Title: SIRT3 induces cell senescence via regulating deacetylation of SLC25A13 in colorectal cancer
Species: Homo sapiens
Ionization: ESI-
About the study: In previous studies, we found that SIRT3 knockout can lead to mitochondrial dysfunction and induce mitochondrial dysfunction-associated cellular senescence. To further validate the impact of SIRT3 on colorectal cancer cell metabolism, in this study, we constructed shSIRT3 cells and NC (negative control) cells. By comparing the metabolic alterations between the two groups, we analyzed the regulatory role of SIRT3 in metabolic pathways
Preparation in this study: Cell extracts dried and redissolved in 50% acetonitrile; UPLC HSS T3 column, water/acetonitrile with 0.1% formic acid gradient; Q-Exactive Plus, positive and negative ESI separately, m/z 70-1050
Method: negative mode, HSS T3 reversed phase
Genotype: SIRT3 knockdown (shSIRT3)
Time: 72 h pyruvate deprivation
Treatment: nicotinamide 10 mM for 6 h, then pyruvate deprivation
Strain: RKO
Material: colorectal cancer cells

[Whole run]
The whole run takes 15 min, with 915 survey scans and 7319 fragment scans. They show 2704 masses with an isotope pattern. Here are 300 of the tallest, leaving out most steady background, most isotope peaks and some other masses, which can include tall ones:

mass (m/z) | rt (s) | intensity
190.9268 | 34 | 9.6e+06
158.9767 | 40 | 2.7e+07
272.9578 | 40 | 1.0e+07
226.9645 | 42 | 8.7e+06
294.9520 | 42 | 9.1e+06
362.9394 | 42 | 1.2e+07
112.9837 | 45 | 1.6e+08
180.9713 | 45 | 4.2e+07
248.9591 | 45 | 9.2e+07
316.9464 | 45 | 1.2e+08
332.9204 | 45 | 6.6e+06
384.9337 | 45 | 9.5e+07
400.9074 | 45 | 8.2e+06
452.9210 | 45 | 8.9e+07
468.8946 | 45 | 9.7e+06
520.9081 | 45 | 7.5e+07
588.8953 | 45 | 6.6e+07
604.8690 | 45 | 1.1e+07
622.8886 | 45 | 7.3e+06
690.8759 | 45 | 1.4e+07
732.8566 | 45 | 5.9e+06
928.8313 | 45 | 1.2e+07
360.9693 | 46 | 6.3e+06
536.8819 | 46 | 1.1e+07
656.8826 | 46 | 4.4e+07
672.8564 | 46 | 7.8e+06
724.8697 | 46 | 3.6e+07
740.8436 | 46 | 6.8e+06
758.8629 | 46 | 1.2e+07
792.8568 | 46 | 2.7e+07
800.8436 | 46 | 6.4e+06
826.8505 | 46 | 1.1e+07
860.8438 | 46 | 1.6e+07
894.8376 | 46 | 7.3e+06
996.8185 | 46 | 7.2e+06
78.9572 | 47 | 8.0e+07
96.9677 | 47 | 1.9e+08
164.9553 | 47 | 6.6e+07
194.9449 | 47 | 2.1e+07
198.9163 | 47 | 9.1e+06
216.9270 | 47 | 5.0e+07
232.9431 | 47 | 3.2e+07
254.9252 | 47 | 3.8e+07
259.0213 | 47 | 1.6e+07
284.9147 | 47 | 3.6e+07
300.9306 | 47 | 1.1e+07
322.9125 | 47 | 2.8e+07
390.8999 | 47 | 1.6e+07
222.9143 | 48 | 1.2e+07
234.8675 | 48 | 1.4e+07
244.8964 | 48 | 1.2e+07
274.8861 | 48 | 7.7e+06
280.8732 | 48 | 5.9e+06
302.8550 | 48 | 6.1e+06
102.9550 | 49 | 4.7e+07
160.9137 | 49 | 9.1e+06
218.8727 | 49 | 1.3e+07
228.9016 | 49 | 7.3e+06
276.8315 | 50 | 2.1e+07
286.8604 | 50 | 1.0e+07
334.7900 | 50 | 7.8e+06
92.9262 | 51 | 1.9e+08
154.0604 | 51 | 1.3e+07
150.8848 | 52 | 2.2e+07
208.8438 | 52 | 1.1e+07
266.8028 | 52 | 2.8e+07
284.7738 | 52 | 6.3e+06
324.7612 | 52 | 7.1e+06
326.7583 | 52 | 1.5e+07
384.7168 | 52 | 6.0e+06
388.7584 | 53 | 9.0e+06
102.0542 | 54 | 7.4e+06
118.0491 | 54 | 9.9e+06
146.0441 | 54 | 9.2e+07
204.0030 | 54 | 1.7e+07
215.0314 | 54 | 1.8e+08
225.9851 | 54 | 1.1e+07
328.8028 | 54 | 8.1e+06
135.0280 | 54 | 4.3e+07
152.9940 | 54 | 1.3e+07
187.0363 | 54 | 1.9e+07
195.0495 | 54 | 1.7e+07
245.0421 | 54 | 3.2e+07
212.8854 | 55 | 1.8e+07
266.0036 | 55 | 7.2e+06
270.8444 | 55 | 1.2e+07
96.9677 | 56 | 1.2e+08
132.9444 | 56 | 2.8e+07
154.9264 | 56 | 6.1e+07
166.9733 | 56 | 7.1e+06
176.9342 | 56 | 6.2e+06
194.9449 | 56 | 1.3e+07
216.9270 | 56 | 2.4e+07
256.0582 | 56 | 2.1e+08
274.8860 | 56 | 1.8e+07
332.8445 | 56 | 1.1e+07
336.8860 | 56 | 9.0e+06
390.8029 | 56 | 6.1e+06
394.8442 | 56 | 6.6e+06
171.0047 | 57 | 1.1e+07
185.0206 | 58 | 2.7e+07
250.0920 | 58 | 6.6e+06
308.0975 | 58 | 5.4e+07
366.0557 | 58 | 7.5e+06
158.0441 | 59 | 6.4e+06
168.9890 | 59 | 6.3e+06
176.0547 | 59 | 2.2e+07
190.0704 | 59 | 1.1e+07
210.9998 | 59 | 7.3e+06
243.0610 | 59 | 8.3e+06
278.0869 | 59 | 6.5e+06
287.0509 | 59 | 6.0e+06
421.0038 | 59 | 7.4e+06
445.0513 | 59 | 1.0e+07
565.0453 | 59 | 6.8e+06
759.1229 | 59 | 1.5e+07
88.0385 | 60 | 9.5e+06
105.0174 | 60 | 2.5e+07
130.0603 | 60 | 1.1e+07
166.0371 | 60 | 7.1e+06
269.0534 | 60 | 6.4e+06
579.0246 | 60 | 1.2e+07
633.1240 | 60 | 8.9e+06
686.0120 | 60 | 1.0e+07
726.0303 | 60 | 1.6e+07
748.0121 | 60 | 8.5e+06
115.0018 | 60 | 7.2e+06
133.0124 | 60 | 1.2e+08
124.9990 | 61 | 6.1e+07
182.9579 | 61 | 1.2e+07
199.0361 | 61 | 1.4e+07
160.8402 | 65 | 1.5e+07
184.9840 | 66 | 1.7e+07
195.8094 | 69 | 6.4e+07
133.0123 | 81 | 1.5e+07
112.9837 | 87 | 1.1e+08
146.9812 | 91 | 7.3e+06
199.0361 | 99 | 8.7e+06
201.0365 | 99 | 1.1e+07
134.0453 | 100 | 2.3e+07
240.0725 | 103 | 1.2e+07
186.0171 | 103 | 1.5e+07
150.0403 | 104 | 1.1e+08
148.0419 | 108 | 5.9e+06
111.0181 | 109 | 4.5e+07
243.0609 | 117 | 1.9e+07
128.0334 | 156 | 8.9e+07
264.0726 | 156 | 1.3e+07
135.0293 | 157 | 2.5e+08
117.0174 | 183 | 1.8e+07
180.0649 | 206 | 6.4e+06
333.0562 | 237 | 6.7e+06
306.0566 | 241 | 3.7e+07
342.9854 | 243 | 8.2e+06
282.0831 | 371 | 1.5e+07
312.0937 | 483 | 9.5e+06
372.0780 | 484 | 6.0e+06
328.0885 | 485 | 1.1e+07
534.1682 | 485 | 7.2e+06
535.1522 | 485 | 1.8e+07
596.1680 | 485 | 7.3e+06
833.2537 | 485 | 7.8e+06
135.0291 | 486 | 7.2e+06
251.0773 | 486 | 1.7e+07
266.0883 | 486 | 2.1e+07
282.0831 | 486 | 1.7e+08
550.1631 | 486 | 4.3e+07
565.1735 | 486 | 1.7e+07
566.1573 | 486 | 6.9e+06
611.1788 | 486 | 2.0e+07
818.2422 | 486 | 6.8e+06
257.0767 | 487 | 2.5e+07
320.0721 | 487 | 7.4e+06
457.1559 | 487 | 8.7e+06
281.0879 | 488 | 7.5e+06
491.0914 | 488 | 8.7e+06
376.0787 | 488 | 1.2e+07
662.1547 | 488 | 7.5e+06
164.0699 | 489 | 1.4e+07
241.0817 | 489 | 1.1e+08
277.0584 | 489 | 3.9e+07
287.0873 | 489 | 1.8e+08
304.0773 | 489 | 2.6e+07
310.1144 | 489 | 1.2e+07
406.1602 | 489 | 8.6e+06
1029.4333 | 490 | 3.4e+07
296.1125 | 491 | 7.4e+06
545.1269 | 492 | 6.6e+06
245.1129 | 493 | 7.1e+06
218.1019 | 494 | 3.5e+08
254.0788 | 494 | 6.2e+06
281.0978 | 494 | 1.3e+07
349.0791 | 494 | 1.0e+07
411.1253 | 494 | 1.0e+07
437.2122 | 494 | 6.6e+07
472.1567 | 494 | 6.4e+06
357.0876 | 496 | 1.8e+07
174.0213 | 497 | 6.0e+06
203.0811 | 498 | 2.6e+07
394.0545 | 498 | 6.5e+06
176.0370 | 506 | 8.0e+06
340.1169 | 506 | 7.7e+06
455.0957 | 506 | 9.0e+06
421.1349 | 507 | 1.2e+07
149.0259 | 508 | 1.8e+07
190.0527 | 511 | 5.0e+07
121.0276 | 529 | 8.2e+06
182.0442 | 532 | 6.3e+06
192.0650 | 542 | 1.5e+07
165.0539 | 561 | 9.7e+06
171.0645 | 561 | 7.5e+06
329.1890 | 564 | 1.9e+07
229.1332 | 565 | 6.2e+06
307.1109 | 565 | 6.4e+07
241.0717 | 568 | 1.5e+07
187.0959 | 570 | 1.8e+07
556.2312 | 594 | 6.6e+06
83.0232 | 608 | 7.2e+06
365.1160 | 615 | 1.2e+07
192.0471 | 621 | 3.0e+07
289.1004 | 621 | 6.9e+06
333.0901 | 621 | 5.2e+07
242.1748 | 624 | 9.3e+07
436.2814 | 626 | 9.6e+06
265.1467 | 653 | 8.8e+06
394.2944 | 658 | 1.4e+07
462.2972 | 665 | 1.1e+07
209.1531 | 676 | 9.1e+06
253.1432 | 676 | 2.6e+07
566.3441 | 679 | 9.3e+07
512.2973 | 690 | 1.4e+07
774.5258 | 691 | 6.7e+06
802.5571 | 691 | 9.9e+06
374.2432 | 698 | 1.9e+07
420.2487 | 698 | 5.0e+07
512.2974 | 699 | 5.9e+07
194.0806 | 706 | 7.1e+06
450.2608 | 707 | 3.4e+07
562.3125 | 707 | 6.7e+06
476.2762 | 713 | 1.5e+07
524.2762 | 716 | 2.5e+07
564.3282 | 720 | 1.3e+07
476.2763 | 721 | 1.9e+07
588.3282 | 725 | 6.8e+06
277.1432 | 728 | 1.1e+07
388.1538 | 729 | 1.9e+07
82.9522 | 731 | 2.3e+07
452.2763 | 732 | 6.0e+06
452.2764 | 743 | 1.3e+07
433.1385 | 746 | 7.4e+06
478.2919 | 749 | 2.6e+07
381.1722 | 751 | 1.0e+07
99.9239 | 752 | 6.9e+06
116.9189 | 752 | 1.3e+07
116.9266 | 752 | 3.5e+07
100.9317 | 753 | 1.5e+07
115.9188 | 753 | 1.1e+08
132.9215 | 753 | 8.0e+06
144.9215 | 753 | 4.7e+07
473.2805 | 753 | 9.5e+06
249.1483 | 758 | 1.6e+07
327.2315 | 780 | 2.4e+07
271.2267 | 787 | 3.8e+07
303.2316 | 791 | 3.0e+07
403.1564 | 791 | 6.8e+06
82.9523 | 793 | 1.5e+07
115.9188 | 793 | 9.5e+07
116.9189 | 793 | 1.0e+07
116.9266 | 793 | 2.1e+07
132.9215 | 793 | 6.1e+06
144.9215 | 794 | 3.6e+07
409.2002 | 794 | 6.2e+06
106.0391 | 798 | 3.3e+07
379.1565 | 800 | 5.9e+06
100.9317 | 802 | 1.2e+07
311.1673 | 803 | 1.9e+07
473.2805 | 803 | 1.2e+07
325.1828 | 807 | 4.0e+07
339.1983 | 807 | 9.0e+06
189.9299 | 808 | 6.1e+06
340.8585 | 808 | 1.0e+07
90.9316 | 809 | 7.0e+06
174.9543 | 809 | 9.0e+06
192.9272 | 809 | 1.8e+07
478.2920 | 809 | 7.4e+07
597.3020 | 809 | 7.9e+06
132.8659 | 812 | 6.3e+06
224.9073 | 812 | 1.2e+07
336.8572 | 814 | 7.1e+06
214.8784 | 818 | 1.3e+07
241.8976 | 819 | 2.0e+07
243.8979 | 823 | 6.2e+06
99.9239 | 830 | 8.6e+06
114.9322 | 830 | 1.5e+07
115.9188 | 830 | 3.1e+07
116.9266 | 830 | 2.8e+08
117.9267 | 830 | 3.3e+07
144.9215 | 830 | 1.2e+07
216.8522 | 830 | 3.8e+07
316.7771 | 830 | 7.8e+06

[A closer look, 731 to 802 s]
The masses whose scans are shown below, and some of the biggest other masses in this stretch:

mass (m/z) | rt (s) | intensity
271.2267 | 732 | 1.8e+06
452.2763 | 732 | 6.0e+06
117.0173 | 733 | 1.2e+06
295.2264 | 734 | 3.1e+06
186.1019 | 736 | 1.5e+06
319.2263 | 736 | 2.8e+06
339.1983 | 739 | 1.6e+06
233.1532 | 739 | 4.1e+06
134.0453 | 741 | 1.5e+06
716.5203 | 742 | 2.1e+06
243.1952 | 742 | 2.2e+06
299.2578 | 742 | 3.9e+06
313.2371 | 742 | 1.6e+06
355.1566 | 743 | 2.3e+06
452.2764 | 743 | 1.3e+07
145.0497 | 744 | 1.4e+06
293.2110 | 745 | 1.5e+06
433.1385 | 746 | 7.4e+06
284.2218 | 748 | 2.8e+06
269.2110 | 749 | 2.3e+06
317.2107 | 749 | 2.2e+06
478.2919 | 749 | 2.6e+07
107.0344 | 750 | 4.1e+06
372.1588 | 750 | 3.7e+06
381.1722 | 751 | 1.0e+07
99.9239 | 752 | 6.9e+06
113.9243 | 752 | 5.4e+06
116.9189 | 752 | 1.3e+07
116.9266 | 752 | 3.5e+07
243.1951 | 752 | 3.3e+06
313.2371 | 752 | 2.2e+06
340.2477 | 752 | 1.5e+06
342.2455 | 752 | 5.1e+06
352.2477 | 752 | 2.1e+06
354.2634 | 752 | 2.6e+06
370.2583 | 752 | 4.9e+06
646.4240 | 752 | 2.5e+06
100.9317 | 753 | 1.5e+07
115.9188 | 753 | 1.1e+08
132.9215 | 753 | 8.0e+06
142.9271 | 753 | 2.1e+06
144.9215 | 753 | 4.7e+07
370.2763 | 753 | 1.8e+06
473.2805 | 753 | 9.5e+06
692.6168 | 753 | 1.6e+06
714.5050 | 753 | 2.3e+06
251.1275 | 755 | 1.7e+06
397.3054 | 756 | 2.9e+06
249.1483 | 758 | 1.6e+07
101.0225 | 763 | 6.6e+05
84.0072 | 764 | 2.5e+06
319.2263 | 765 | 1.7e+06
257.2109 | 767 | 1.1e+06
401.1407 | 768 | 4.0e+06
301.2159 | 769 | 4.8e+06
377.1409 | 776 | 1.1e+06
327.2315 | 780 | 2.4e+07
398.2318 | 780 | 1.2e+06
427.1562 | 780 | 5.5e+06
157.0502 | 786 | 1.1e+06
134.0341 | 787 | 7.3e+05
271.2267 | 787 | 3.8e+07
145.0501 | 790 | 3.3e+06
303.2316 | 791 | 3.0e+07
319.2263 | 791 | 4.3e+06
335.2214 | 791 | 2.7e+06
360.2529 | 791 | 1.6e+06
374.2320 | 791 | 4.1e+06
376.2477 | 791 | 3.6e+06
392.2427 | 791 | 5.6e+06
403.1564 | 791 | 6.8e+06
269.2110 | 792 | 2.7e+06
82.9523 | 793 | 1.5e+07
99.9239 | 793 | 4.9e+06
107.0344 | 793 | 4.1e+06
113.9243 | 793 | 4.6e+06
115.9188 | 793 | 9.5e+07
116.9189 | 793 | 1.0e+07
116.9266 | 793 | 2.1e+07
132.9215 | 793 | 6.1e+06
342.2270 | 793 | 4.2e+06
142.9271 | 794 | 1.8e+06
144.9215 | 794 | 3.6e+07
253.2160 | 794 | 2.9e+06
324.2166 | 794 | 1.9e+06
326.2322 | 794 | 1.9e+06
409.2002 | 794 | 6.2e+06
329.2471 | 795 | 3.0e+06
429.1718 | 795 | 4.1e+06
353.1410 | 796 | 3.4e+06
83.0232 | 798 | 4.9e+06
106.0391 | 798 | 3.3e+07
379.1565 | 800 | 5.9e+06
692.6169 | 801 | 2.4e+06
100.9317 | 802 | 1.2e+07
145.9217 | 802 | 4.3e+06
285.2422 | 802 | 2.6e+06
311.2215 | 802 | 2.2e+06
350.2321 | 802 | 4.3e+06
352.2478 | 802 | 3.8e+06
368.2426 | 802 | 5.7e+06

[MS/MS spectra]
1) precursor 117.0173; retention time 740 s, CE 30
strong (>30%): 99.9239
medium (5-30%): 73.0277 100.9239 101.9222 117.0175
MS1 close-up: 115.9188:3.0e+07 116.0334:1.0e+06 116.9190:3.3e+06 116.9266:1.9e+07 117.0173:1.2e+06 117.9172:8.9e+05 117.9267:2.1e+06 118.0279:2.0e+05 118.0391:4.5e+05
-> Likely inorganic or metal-containing ion. The spectrum may be mixed.

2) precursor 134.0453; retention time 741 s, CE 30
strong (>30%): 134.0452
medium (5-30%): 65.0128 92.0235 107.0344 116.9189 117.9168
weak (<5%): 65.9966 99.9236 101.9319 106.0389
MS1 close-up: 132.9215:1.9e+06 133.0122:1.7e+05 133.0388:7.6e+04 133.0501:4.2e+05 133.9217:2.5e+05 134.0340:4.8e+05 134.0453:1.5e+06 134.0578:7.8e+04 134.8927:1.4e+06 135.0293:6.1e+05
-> Losses from the precursor: HCN to 107.0344.

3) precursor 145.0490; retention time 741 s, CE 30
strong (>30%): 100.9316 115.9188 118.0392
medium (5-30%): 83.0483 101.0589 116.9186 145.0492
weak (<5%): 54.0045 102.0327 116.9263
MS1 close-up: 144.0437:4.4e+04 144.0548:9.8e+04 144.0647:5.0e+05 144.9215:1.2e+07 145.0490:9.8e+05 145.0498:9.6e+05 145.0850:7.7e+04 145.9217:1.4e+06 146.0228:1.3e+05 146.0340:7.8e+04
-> Likely inorganic or metal-containing ion. The spectrum may be mixed.

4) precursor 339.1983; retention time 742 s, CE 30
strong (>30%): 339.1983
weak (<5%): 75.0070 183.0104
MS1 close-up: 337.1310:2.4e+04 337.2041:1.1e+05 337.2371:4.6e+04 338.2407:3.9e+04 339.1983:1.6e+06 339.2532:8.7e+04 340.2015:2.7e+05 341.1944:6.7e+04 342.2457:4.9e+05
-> C19H31O3S-; most likely C19H32O3S as [M-H]-. No structure assigned. A better scan would help confirm this.
Fragment ions: 339.1983: precursor; 183.0104: C8H7O3S- (C11H24 lost)
Candidates for C19H32O3S [M-H]-, with the chance of each: 0.09 4-tridecylbenzenesulfonic acid, CCCCCCCCCCCCCc1ccc(S(=O)(=O)O)cc1; 0.04 4-tridecan-3-ylbenzenesulfonic acid, CCCCCCCCCCC(CC)c1ccc(S(=O)(=O)O)cc1; 0.87 none of these

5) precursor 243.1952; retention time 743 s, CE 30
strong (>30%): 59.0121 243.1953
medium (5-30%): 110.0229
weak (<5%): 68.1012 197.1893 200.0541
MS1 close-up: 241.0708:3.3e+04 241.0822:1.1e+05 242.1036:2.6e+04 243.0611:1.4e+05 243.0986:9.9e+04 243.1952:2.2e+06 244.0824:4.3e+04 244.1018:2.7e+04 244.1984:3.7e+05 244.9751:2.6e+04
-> Ion formula probably C14H27O3-. Possibly formed in the source. Much of the strong signal is not assigned to this ion.

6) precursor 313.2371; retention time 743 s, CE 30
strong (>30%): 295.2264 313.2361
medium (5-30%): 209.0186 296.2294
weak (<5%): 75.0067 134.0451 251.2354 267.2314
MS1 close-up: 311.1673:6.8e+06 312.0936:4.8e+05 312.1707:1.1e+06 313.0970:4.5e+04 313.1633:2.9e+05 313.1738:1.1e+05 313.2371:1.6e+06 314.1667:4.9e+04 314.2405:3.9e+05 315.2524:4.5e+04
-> Tentatively the lipid FA 18:1;O2 (C18H34O4, [M-H]-).
Fragment ions: 313.2361: precursor; 295.2264: C18H31O3- (H2O lost); 251.2354: C17H31O- (CH2O3 lost)

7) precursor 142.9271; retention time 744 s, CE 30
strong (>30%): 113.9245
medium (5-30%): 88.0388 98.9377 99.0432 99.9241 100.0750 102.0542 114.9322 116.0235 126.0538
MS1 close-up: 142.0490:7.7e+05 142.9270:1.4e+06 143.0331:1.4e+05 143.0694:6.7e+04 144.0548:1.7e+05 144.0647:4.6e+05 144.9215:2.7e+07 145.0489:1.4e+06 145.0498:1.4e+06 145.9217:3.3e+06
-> Losses from the precursor: CO2 to 98.9377.

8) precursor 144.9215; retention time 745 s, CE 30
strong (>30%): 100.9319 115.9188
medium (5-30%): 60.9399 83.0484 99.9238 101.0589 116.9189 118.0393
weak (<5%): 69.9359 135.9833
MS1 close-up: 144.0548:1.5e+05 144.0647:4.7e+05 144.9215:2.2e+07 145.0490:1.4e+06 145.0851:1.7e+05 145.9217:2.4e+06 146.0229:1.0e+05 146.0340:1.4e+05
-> Likely inorganic or metal-containing ion.

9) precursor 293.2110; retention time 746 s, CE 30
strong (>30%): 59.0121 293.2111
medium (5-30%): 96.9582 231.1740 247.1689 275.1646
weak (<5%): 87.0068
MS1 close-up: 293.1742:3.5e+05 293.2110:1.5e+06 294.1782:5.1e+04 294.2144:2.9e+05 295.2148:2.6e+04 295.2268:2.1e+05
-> Ion formula probably C18H29O3-. The call may need more than this one scan.

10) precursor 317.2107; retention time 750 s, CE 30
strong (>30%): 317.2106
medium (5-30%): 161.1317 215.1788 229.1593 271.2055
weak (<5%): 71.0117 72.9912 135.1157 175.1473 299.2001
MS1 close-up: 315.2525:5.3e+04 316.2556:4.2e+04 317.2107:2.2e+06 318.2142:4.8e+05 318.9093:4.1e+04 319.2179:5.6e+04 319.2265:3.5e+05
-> Ion formula C20H29O3-; adduct and structure open.
Fragment ions: 317.2106: precursor; 299.2001: C20H27O2- (H2O lost); 271.2055: C19H27O- (CH2O2 lost); 229.1593: C16H21O- (C4H8O2 lost); 215.1788: C16H23- (C4H6O3 lost); 175.1473: C13H19- (C7H10O3 lost); 161.1317: C12H17- (C8H12O3 lost)

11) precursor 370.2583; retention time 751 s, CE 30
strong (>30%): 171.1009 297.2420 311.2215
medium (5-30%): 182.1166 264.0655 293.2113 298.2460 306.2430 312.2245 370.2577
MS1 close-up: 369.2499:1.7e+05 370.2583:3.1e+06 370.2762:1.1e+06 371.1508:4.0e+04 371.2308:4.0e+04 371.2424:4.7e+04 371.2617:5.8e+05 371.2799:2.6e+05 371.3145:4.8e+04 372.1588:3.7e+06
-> C20H36NO5-; most likely C20H37NO5 as [M-H]-. No structure assigned.
Fragment ions: 370.2577: precursor; 311.2215: C18H31O4- (C2H5NO lost); 297.2420: C18H33O3- (C2H3NO2 lost); 182.1166: C10H16NO2- (C10H20O3 lost); 171.1009: C9H15O3- (C11H21NO2 lost)

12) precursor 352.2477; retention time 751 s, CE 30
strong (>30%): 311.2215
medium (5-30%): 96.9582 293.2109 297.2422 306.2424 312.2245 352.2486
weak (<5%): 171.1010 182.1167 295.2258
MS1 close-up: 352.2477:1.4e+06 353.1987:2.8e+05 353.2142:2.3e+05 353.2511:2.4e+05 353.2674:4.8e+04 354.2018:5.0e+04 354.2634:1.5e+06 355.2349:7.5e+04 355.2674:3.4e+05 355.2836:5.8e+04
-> Comes out with scan 11, and together they fit one molecule, C20H37NO5, as [M-H]- there and [M-H-H2O]- here. So this ion is probably C20H34NO4-.
Fragment ions: 352.2486: precursor; 311.2215: C18H31O4- (C2H3N lost); 306.2424: C19H32NO2- (CH2O2 lost); 297.2422: C18H33O3- (C2HNO lost); 295.2258: C18H31O3- (C2H3NO lost); 293.2109: C18H29O3- (C2H5NO lost); 182.1167: C10H16NO2- (C10H18O2 lost)

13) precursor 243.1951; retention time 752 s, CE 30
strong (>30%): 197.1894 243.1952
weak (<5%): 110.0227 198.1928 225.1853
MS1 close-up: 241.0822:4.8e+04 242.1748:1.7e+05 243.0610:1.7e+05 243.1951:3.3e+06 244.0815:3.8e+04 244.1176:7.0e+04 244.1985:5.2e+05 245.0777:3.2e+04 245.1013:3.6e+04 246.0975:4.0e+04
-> Ion formula C14H27O3-; adduct and structure open.
Fragment ions: 243.1952: precursor; 197.1894: C13H25O- (CH2O2 lost)

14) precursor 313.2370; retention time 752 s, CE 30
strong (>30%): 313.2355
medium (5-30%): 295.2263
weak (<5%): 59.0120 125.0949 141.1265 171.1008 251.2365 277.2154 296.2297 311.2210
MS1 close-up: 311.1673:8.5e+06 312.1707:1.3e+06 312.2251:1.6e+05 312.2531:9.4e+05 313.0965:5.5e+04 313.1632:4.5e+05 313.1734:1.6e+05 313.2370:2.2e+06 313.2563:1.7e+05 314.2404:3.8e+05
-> C18H33O4-; most likely C18H34O4 as [M-H]-. No structure assigned.
Fragment ions: 313.2355: precursor; 295.2263: C18H31O3- (H2O lost); 277.2154: C18H29O2- (2 H2O lost); 251.2365: C17H31O- (CH2O3 lost); 171.1008: C9H15O3- (C9H18O lost)

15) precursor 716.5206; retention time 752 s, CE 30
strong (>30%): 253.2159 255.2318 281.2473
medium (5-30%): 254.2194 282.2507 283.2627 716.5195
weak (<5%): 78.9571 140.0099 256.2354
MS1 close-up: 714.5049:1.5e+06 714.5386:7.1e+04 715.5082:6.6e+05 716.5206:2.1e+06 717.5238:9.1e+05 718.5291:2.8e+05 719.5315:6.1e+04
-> PE 16:0_18:1, C39H76NO8P, [M-H]-; phosphatidylethanolamine by its class-specific fragments. Double-bond positions are not determined.
Fragment ions: 716.5195: precursor; 283.2627: C18H35O2-; 281.2473: C18H33O2-; 255.2318: C16H31O2-; 253.2159: C16H29O2-; 140.0099: C2H7NO4P-

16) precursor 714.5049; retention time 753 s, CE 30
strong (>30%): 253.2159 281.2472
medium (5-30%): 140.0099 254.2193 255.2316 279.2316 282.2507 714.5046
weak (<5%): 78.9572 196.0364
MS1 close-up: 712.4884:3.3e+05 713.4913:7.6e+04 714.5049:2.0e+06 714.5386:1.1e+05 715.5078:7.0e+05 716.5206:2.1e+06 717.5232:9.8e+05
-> Level 3: PE 16:1_18:1 | C39H74NO8P | [M-H]-.
Fragment ions: 714.5046: precursor; 281.2472: C18H33O2-; 279.2316: C18H31O2-; 255.2316: C16H31O2-; 253.2159: C16H29O2-; 196.0364: C5H11NO5P-

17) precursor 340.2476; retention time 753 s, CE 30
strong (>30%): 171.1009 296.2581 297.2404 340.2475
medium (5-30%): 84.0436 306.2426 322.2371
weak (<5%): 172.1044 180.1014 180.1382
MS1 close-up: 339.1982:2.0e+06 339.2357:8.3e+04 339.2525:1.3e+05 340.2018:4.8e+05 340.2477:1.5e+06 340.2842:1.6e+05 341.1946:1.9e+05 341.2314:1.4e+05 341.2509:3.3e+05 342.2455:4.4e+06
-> C19H34NO4-; most likely C19H35NO4 as [M-H]-. No structure assigned.
Fragment ions: 340.2475: precursor; 322.2371: C19H32NO3- (H2O lost); 296.2581: C18H34NO2- (CO2 lost); 180.1382: C11H18NO- (C8H16O3 lost); 180.1014: C10H14NO2- (C9H20O2 lost); 171.1009: C9H15O3- (C10H19NO lost)

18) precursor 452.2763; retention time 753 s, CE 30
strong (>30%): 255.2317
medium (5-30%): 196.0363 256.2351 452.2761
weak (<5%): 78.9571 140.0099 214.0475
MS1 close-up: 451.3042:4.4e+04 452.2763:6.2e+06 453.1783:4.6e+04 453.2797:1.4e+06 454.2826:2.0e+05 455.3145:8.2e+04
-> Fragments are those of a lysophosphatidylethanolamine. Mass fits LPE 16:0, C21H44NO7P, as [M-H]-. The spectrum gives chain length, not branching or attachment site.
Fragment ions: 452.2761: precursor; 255.2317: C16H31O2- (C5H12NO5P lost); 196.0363: C5H11NO5P-

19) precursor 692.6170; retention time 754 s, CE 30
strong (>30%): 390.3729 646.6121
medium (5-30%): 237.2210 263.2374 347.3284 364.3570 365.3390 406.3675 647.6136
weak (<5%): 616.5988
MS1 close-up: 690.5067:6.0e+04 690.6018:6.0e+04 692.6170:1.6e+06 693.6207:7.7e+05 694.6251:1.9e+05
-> Ion formula C43H82NO5-; adduct and structure open.
Fragment ions: 646.6121: C42H80NO3- (CH2O2 lost); 616.5988: C41H78NO2- (C2H4O3 lost); 406.3675: C26H48NO2-; 364.3570: C24H46NO-; 237.2210: C16H29O-

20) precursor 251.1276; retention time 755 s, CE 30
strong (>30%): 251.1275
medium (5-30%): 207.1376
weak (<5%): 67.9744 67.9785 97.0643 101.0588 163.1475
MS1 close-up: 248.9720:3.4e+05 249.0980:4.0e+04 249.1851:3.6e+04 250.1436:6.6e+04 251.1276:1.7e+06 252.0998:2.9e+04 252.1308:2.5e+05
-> C14H19O4-; most likely C14H20O4 as [M-H]-. No structure assigned.
Fragment ions: 251.1275: precursor; 207.1376: C13H19O2- (CO2 lost); 163.1475: C12H19- (C2O4 lost); 97.0643: C6H9O- (C8H10O3 lost)

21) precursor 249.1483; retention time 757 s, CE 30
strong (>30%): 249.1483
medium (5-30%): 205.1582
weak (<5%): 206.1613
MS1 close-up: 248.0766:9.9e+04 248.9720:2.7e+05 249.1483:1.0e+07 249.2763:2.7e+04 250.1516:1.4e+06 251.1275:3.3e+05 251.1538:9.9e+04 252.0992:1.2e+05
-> C15H21O3-; most likely C15H22O3 as [M-H]-. No structure assigned.
Fragment ions: 249.1483: precursor; 205.1582: C14H21O- (CO2 lost)

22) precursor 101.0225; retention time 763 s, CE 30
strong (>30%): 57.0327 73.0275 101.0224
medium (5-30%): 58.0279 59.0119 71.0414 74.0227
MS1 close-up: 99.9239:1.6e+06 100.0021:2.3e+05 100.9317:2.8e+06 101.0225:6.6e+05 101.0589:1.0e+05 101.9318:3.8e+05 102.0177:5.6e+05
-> Losses from the precursor: CO to 73.0275, C2H2O to 59.0119, CO2 to 57.0327. The spectrum may be mixed.

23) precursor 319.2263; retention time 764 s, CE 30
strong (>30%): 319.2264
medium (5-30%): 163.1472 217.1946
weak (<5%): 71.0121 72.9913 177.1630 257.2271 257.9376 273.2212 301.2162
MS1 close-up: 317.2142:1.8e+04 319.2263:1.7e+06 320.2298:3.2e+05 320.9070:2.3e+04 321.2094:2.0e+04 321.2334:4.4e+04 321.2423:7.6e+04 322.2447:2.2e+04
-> Ion formula C20H31O3-; adduct and structure open.
Fragment ions: 319.2264: precursor; 301.2162: C20H29O2- (H2O lost); 273.2212: C19H29O- (CH2O2 lost); 217.1946: C16H25- (C4H6O3 lost); 177.1630: C13H21- (C7H10O3 lost); 163.1472: C12H19- (C8H12O3 lost)

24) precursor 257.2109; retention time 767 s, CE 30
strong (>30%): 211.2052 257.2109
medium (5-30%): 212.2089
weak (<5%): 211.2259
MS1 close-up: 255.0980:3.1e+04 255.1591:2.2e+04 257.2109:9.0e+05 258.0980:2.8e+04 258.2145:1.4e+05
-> Ion formula C15H29O3-; adduct and structure open.
Fragment ions: 257.2109: precursor; 211.2052: C14H27O- (CH2O2 lost)

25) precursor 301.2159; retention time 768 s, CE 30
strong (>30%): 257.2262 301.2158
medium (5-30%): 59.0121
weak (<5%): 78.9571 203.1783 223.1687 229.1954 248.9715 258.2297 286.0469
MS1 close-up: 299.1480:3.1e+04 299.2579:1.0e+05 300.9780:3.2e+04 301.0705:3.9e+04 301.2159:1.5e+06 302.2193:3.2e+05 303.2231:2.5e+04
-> Ion formula C20H29O2-; adduct and structure open. Another ion of the same compound would help confirm this.
Fragment ions: 301.2158: precursor; 257.2262: C19H29- (CO2 lost); 229.1954: C17H25- (C3H4O2 lost); 223.1687: C14H23O2- (C6H6 lost); 203.1783: C15H23- (C5H6O2 lost)

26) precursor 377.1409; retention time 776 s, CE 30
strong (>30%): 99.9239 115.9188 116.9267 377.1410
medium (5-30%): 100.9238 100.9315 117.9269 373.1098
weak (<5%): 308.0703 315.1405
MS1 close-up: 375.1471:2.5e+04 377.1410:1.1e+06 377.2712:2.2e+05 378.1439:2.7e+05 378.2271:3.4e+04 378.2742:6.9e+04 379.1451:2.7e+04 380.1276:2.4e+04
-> Probably not a sample metabolite as such: iron adduct ion, FeC16H32NO3Cl-.

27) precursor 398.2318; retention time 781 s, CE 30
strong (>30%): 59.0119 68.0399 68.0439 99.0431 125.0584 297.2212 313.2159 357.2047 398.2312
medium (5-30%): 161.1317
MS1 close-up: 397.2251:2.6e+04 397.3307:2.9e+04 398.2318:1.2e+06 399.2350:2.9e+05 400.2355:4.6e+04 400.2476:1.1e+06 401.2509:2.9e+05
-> Ion formula probably C24H32NO4-. Much of the strong signal is not assigned to this ion.

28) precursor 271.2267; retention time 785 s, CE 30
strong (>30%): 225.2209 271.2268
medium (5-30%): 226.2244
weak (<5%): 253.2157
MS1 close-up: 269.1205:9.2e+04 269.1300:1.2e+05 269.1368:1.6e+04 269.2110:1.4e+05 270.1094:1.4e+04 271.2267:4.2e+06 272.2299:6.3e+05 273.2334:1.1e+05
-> Ion formula C16H31O3-; adduct and structure open. Class: Fatty Acyls.
Fragment ions: 271.2268: precursor; 225.2209: C15H29O- (CH2O2 lost)

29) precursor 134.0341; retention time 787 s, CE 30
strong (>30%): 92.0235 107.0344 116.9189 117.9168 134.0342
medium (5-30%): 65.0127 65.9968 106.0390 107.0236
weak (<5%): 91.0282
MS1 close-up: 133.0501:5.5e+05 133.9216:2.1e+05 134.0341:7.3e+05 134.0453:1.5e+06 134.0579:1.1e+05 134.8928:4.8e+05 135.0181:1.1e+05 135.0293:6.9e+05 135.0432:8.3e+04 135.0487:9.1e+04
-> Losses from the precursor: C2H2O to 92.0235. The spectrum may be mixed.

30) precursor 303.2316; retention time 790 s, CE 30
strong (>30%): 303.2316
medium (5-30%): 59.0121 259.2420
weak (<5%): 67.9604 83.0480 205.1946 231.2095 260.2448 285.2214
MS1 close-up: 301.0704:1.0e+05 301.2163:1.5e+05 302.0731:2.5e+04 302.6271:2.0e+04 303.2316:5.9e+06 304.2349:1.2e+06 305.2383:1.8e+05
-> C20H31O2-; most likely C20H32O2 as [M-H]-. No structure assigned.
Fragment ions: 303.2316: precursor; 285.2214: C20H29O- (H2O lost); 259.2420: C19H31- (CO2 lost); 231.2095: C17H27- (C3H4O2 lost); 205.1946: C15H25- (C5H6O2 lost)

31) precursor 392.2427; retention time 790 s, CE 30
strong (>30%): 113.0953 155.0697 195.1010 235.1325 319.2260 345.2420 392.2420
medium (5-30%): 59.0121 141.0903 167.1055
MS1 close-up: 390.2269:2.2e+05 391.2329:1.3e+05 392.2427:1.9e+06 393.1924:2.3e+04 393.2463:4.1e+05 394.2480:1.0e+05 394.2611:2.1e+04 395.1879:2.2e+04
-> Ion formula probably C22H34NO5-.
Fragment ions: 392.2420: precursor; 319.2260: C20H31O3- (C2H3NO2 lost); 235.1325: C14H19O3- (C8H15NO2 lost); 195.1010: C11H15O3- (C11H19NO2 lost); 155.0697: C8H11O3-; 141.0903: C8H13O2-

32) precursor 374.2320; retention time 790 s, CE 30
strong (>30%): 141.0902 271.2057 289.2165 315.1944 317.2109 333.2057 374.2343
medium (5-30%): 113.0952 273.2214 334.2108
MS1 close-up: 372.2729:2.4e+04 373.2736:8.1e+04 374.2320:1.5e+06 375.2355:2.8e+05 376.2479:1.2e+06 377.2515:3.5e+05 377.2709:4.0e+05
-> Ranked ion formulas (unconfirmed): C22H32NO4-, score 0.94. If right, neutral C22H33NO4, [M-H]-. Assuming C22H32NO4-: assigned ions: 333.2057 C20H29O4-, 317.2109 C20H29O3-, 315.1944 C20H27O3-, 273.2214 C19H29O-, 271.2057 C19H27O-, 141.0902 C8H13O2-.

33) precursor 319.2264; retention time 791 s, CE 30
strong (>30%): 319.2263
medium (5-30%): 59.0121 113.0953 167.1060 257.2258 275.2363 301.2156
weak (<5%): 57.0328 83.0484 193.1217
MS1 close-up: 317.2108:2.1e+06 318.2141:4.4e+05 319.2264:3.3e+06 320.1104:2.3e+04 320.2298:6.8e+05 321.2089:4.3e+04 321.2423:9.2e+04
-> Elutes with scan 31, whose fragments include this mass, so it may be a piece broken off in the ion source. Without that clue: Ion formula C20H31O3-; adduct and structure open. Class: Fatty Acyls.
Fragment ions: 319.2263: precursor; 301.2156: C20H29O2- (H2O lost); 275.2363: C19H31O- (CO2 lost); 257.2258: C19H29- (CH2O3 lost); 193.1217: C12H17O2- (C8H14O lost); 167.1060: C10H15O2- (C10H16O lost)

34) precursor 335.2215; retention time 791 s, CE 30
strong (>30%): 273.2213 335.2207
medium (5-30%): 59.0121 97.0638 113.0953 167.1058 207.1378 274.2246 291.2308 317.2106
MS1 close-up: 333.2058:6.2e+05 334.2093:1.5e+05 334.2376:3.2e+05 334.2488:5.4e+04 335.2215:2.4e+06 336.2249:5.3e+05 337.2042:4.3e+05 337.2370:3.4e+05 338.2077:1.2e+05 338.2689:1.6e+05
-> C20H31O4-; most likely C20H32O4 as [M-H]-. No structure assigned.
Fragment ions: 335.2207: precursor; 317.2106: C20H29O3- (H2O lost); 291.2308: C19H31O2- (CO2 lost); 273.2213: C19H29O- (CH2O3 lost); 207.1378: C13H19O2- (C7H12O2 lost); 167.1058: C10H15O2- (C10H16O2 lost)
Candidates for C20H32O4 [M-H]-, with the chance of each: 0.14 PGB1, CCCCCC(O)C=CC1=C(CCCCCCC(=O)O)C(=O)CC1; 0.86 none of these

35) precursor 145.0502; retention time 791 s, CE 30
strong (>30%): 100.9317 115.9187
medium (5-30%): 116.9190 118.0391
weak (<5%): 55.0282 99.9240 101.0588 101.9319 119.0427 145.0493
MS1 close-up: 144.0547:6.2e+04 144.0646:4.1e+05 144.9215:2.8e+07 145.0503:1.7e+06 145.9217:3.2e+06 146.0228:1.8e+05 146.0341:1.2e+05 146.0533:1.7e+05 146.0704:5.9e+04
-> Likely inorganic or metal-containing ion. The spectrum may be mixed.

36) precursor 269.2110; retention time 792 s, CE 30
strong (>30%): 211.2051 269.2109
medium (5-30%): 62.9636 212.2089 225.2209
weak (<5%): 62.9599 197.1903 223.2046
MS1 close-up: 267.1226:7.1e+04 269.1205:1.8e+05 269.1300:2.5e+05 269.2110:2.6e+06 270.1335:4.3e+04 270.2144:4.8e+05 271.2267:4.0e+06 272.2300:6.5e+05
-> Ion formula C16H29O3-; adduct and structure open.
Fragment ions: 269.2109: precursor; 225.2209: C15H29O- (CO2 lost); 211.2051: C14H27O- (C2H2O2 lost)

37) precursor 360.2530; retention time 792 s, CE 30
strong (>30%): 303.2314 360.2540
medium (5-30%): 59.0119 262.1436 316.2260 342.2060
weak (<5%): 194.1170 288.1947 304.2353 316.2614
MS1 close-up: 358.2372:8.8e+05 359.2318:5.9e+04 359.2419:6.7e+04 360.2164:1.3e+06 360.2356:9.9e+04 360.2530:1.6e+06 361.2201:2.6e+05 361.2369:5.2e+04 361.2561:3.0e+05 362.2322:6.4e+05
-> C22H34NO3-; most likely C22H35NO3 as [M-H]-. No structure assigned.
Fragment ions: 360.2540: precursor; 316.2260: C20H30NO2- (C2H4O lost); 303.2314: C20H31O2- (C2H3NO lost); 288.1947: C18H26NO2- (C4H8O lost); 262.1436: C15H20NO3- (C7H14 lost); 194.1170: C11H16NO2- (C11H18O lost)

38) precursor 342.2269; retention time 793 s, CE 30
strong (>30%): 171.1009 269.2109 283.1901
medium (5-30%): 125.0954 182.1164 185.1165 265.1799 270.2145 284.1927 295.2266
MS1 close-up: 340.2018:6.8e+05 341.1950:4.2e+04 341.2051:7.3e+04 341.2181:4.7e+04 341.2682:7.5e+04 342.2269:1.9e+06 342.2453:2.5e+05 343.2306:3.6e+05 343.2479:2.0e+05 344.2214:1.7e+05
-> C18H32NO5-; most likely C18H33NO5 as [M-H]-. No structure assigned. Class: Fatty Acyls.
Fragment ions: 283.1901: C16H27O4- (C2H5NO lost); 269.2109: C16H29O3- (C2H3NO2 lost); 265.1799: C16H25O3- (C2H7NO2 lost); 185.1165: C10H17O3- (C8H15NO2 lost); 171.1009: C9H15O3- (C9H17NO2 lost); 125.0954: C8H13O-

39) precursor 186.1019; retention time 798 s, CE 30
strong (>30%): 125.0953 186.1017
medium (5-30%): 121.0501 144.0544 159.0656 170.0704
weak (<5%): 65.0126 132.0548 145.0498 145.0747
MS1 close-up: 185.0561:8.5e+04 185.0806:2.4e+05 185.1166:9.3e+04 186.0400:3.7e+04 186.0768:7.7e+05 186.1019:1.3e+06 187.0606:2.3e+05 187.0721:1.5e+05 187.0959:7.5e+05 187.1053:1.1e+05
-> Losses from the precursor: C3H6 to 144.0544.

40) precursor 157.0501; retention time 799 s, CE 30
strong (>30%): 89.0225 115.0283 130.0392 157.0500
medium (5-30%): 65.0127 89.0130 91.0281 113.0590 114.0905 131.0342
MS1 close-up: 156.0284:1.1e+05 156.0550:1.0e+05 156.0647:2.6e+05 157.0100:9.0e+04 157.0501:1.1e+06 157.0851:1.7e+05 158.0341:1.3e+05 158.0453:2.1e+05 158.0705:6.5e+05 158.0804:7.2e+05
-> Ion formula probably C7H9O4-. The call may need more than this one scan. Much of the strong signal is not assigned to this ion.

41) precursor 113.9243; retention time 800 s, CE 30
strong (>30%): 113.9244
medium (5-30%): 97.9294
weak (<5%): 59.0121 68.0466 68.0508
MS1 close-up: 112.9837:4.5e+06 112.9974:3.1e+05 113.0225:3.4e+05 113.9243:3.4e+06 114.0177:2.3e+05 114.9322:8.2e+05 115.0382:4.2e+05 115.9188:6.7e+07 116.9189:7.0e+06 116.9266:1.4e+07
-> Likely inorganic or metal-containing ion.

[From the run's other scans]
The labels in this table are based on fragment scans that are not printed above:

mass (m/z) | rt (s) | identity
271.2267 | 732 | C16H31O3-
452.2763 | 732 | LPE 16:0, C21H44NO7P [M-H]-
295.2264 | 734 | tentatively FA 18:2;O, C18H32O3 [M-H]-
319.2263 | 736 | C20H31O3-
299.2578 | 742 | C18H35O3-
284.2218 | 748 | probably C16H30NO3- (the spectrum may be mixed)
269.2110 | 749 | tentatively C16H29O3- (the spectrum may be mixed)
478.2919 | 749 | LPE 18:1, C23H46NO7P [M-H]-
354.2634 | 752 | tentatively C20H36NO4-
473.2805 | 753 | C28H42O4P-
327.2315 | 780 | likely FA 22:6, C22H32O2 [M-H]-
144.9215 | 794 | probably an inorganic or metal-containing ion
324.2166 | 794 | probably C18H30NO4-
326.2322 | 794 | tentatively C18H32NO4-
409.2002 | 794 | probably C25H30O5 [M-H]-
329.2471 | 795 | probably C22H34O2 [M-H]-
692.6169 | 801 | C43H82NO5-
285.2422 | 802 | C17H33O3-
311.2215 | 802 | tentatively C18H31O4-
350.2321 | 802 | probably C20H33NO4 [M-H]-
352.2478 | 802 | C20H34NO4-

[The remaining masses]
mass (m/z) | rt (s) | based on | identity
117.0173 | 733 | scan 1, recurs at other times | probably an inorganic or metal-containing ion (perhaps background, or a peak's tail)
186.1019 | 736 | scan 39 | unassigned
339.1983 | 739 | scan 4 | probably C19H32O3S [M-H]-
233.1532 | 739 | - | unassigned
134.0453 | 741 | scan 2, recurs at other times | unassigned (perhaps background, or a peak's tail)
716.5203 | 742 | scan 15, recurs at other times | PE 16:0_18:1, C39H76NO8P [M-H]- (perhaps background, or a peak's tail)
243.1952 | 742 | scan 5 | tentatively C14H27O3- (the spectrum may be mixed)
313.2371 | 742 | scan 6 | tentatively FA 18:1;O2, C18H34O4 [M-H]-
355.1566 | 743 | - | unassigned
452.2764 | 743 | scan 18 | LPE 16:0, C21H44NO7P [M-H]-
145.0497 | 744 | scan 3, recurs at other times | probably an inorganic or metal-containing ion (perhaps background, or a peak's tail)
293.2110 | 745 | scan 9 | tentatively C18H29O3-
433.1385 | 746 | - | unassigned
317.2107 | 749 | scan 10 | C20H29O3-
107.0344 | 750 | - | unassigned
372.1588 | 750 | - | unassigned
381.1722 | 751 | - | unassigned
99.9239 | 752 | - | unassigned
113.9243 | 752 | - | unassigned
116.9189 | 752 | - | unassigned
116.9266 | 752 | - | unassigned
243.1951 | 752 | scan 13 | C14H27O3-
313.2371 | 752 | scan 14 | probably C18H34O4 [M-H]-
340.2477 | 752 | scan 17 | probably C19H35NO4 [M-H]-
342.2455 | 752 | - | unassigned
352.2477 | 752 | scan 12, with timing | probably [M-H-H2O]- of the molecule that gives 370.2583 (C20H37NO5)
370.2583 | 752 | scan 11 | probably C20H37NO5 [M-H]-
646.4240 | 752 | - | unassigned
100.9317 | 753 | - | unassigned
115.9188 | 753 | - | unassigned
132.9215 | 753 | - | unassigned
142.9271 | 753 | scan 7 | unassigned
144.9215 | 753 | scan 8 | probably an inorganic or metal-containing ion
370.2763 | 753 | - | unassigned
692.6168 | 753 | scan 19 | C43H82NO5-
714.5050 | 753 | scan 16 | PE 16:1_18:1, C39H74NO8P [M-H]-
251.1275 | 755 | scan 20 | probably C14H20O4 [M-H]-
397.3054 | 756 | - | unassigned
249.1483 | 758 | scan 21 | probably C15H22O3 [M-H]-
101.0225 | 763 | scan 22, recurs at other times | unassigned (perhaps background, or a peak's tail)
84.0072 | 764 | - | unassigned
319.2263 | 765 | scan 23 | C20H31O3-
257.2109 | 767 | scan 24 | C15H29O3-
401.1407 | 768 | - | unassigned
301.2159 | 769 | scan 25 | probably C20H29O2-
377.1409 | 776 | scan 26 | probably an iron adduct ion
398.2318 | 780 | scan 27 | tentatively C24H32NO4- (the spectrum may be mixed)
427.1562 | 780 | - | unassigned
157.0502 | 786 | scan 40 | tentatively C7H9O4- (the spectrum may be mixed)
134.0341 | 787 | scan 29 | unassigned
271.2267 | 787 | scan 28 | C16H31O3-
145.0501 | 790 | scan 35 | probably an inorganic or metal-containing ion
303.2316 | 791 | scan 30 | probably C20H32O2 [M-H]-
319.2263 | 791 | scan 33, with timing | C20H31O3-, probably an in-source fragment of the molecule that gives 392.2427 (tentatively C22H34NO5-)
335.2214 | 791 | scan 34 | probably C20H32O4 [M-H]-
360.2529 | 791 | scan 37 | probably C22H35NO3 [M-H]-
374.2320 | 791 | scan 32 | unassigned
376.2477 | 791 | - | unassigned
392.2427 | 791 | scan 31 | tentatively C22H34NO5-
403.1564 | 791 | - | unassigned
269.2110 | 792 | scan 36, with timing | C16H29O3-, probably an in-source fragment of the molecule that gives 342.2270 (C18H33NO5)
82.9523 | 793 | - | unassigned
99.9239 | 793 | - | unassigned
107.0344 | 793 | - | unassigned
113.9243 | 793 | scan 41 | probably an inorganic or metal-containing ion
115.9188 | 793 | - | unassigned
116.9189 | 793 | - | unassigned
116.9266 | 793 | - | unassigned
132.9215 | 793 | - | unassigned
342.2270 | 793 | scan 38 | probably C18H33NO5 [M-H]-
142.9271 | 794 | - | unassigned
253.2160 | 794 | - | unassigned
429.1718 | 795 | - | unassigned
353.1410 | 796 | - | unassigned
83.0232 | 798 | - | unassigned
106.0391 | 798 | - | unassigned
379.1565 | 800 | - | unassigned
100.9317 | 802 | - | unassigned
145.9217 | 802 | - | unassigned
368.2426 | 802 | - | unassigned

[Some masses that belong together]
- At 752 s, 2 masses probably come from one molecule, C20H37NO5: 370.2583 [M-H]- and 352.2477 [M-H-H2O]-.
- At 793 s, 2 masses probably come from one molecule, C18H33NO5: 342.2270 [M-H]- and 269.2110 fragment.